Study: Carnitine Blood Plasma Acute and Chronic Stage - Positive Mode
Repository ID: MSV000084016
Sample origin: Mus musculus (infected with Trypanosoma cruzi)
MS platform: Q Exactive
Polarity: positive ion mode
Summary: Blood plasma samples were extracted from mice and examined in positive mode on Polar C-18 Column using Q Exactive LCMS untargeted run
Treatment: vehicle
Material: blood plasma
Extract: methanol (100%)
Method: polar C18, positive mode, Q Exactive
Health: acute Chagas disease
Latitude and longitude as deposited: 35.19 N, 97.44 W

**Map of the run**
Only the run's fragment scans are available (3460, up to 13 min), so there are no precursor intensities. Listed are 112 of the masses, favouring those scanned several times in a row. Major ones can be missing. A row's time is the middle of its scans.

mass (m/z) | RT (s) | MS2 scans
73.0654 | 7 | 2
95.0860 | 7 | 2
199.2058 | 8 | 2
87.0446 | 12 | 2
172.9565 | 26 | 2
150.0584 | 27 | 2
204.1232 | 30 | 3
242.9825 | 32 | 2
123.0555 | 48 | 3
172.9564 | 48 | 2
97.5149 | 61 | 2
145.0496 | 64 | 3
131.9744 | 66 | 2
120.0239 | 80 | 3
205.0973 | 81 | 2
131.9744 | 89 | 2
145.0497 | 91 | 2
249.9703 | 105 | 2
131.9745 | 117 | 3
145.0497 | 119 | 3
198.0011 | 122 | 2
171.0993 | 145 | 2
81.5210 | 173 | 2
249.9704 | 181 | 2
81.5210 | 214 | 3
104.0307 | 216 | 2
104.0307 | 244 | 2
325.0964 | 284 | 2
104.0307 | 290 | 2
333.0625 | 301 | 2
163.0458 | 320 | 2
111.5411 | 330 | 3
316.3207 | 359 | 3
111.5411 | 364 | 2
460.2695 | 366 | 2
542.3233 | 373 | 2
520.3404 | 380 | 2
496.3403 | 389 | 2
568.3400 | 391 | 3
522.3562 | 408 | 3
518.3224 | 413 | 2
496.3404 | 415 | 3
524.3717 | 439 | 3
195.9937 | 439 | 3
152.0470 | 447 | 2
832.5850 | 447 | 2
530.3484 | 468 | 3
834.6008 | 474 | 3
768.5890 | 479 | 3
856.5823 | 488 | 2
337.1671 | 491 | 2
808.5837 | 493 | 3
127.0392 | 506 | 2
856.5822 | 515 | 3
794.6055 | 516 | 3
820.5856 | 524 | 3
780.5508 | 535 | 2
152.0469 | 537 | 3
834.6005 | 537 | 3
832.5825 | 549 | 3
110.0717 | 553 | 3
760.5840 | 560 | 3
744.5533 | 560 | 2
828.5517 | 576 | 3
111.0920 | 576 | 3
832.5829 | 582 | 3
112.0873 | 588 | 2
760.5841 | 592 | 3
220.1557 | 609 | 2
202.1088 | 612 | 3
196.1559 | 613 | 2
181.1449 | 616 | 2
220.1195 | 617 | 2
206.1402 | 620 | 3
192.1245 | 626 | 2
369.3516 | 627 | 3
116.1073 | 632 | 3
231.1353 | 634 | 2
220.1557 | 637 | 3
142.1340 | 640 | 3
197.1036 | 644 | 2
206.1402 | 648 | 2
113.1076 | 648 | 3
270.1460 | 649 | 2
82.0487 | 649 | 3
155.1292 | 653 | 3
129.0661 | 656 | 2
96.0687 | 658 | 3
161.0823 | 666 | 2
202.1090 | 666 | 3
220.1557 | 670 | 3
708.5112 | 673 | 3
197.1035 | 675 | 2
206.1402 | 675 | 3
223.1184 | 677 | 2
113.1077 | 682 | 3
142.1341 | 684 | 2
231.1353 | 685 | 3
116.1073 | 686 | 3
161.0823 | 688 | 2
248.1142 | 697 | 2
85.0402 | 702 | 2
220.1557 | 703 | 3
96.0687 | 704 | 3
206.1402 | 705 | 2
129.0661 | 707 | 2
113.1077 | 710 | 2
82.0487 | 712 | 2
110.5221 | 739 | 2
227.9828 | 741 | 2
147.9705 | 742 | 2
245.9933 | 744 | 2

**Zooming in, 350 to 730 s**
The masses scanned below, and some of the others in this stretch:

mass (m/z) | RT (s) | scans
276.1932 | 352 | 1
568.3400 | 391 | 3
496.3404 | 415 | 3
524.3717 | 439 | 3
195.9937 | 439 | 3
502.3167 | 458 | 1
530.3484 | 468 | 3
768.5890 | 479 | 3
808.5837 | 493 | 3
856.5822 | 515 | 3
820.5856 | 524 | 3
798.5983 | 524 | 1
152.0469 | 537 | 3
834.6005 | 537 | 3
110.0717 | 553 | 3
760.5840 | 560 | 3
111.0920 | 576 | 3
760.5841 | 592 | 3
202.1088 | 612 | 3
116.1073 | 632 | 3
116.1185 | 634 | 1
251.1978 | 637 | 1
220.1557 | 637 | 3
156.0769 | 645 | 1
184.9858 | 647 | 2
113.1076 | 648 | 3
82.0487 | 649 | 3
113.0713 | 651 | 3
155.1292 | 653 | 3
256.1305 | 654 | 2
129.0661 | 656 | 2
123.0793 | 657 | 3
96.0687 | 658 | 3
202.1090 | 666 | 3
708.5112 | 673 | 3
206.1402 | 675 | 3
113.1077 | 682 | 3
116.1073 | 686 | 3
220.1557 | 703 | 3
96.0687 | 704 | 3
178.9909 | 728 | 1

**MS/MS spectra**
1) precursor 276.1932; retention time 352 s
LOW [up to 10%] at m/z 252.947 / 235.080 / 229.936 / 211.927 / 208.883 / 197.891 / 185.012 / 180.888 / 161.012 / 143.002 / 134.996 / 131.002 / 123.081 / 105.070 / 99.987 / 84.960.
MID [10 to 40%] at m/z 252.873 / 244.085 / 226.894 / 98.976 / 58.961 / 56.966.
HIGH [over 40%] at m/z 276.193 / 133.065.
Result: Ion formula C15H27NNaO2+; adduct and structure open. This ion alone may not settle the call. Confidence 0.97.

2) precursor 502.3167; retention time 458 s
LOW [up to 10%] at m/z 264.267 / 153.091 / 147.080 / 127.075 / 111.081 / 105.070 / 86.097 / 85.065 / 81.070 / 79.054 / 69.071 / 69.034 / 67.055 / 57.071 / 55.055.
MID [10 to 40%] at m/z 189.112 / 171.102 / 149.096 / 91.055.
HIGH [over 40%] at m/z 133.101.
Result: Fragment formulas: 189.112 C9H17O4+, 171.102 C9H15O3+, 149.096 C10H13O+, 133.101 C10H13+, 91.055 C7H7+, 57.071 C4H9+. Ion formula C29H44NO6+; adduct and structure open. Confidence 1.00. Likely class: Benzene and substituted derivatives.

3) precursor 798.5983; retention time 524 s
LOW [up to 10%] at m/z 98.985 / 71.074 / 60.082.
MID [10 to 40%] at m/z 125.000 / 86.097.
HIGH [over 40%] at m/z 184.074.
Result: Peaks explained: 184.074 C5H15NO4P+, 125.000 C2H6O4P+, 98.985 H4O4P+, 86.097 C5H12N+, 60.082 C3H10N+. Ion formula C45H85NO8P+; adduct and structure open. Confidence 0.99. Likely class: Glycerophospholipids.

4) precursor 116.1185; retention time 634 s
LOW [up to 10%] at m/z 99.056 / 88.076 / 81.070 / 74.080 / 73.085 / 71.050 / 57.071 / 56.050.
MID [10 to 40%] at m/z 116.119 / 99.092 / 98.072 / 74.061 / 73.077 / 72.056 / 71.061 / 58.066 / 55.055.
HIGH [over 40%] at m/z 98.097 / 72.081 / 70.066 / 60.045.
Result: Assigned product ions: 72.081 C4H10N+, 70.066 C4H8N+. Likely formula C5H13N3 ([M+H]+, ion C5H14N3+). Confidence 0.91.
Ranked candidates for C5H13N3 [M+H]+:
  0.35 1-Amino-4-methylpiperazine, CN1CCN(N)CC1
  0.16 1,3,6-triazocane, C1CNCNCCN1
  0.08 N=CCNCCCN (in silico)
  0.04 1,2,5-triazocane, C1CNCCNNC1
  0.37 none of these

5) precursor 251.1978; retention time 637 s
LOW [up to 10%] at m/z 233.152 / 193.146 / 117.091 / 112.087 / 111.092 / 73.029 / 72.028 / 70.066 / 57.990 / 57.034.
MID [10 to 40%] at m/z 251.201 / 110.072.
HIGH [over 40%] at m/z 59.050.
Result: Fragments with one fitting formula: 117.091 C6H13O2+, 112.087 C5H10N3+, 110.072 C5H8N3+, 59.050 C3H7O+, 57.034 C3H5O+. Formula: undetermined. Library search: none.

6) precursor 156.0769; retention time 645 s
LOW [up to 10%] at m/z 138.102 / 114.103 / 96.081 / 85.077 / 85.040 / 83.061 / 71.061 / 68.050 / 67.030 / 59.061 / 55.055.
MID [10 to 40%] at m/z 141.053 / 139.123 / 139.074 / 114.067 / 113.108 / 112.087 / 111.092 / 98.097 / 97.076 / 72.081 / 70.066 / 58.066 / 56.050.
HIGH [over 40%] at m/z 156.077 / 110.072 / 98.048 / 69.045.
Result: Mass differences fit C2H2O to 114.067, CO2 to 112.087, CH2O2 to 110.072. Peaks explained: 114.067 C4H8N3O+, 110.072 C5H8N3+, 97.076 C5H9N2+, 70.066 C4H8N+, 69.045 C3H5N2+, 58.066 C3H8N+. Likely formula C6H9N3O2 ([M+H]+, ion C6H10N3O2+). Confidence 0.82.
Ranked candidates for C6H9N3O2 [M+H]+:
  0.43 histidine, NC(Cc1c[nH]cn1)C(=O)O
  0.57 none of these

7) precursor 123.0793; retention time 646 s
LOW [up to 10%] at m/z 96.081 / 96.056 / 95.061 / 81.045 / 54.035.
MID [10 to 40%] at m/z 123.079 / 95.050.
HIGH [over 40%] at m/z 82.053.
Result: Fragments with one fitting formula: 95.050 C6H7O+, 81.045 C4H5N2+. Formula: undetermined. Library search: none.

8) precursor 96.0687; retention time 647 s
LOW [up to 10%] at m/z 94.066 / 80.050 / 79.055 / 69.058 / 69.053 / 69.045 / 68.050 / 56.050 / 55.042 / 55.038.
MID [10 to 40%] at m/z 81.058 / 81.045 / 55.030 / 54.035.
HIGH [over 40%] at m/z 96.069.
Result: Fragments with one fitting formula: 81.045 C4H5N2+, 69.045 C3H5N2+, 68.050 C4H6N+, 55.030 C2H3N2+, 54.035 C3H4N+. Formula: undetermined. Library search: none.

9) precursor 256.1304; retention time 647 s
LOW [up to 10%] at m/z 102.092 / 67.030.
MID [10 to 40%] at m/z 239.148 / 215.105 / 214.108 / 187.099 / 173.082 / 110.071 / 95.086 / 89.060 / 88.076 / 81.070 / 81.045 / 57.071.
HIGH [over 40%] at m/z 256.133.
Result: Tentative composition C11H18N3O4+. This spectrum alone may not be enough to confirm it. Confidence 0.55.

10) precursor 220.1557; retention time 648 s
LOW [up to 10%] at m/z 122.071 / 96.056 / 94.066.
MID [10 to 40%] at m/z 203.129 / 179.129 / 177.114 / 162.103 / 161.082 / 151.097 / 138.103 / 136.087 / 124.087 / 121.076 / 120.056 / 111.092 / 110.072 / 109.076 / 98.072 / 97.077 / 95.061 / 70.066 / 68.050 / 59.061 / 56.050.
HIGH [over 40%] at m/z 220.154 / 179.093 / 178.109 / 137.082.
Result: Mass differences fit NH3 to 203.129, C3H6 to 178.109, C3H9N to 161.082. Fragments with one fitting formula: 162.103 C9H12N3+, 136.087 C7H10N3+, 111.092 C6H11N2+, 97.077 C5H9N2+, 95.061 C5H7N2+. Formula: undetermined. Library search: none.

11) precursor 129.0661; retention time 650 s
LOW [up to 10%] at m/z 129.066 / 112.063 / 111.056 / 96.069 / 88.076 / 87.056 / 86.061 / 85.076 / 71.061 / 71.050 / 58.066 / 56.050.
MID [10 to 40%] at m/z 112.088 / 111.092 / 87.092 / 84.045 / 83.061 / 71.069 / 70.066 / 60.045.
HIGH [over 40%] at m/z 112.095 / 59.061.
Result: Mass differences fit CH3NO to 84.045, CH2O2 to 83.061. Ion formula C5H9N2O2+; adduct and structure open. Confidence 0.99.

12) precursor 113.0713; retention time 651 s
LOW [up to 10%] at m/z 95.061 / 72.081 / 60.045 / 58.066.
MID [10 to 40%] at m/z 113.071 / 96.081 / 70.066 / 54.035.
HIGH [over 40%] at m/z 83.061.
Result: Mass differences fit CH2O to 83.061, HNCO to 70.066. Likely formula C5H8N2O ([M+H]+, ion C5H9N2O+). Confidence 0.76.

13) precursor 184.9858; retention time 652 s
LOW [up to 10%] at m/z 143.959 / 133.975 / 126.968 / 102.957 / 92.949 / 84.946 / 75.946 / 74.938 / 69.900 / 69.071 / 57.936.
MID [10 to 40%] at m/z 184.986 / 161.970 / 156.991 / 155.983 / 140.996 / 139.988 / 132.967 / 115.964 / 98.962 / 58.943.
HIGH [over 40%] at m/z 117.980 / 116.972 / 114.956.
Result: Likely inorganic or metal-containing ion. Confidence 0.80.

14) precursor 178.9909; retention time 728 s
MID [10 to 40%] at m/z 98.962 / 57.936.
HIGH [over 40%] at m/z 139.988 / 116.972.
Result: Likely inorganic or metal-containing ion. Confidence 0.80.

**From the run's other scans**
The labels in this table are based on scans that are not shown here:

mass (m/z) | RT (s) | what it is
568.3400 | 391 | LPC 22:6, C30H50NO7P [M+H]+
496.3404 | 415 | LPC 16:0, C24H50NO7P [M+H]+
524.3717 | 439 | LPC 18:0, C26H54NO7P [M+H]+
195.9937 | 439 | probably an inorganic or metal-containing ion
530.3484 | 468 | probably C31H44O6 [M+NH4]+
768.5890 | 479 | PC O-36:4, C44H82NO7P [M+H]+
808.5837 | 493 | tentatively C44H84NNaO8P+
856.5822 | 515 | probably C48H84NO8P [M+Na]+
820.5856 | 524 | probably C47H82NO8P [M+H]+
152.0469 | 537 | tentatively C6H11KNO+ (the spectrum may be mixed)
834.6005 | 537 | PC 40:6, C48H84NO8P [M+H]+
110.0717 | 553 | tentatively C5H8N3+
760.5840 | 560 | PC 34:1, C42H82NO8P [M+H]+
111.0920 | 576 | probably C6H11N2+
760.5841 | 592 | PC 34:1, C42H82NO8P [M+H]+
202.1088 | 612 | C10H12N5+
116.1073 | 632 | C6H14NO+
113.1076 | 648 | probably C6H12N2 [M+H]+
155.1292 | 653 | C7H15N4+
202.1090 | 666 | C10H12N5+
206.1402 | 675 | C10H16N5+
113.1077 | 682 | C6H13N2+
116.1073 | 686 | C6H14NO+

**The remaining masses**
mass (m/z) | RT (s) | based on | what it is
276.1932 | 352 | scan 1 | probably C15H27NNaO2+
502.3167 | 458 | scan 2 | C29H44NO6+
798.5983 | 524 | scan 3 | C45H85NO8P+
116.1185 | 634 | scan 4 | probably C5H13N3 [M+H]+
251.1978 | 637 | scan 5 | unassigned
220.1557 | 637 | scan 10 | unassigned
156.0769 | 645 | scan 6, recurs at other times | probably C6H9N3O2 [M+H]+ (perhaps background, or a peak's tail)
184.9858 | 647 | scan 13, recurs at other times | probably an inorganic or metal-containing ion (perhaps background, or a peak's tail)
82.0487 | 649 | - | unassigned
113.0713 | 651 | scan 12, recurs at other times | probably C5H8N2O [M+H]+ (perhaps background, or a peak's tail)
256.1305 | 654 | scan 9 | tentatively C11H18N3O4+
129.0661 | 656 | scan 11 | C5H9N2O2+
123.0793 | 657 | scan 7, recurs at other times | unassigned (perhaps background, or a peak's tail)
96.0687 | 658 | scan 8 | unassigned
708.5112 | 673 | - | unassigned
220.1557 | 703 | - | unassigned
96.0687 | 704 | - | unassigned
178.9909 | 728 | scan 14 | probably an inorganic or metal-containing ion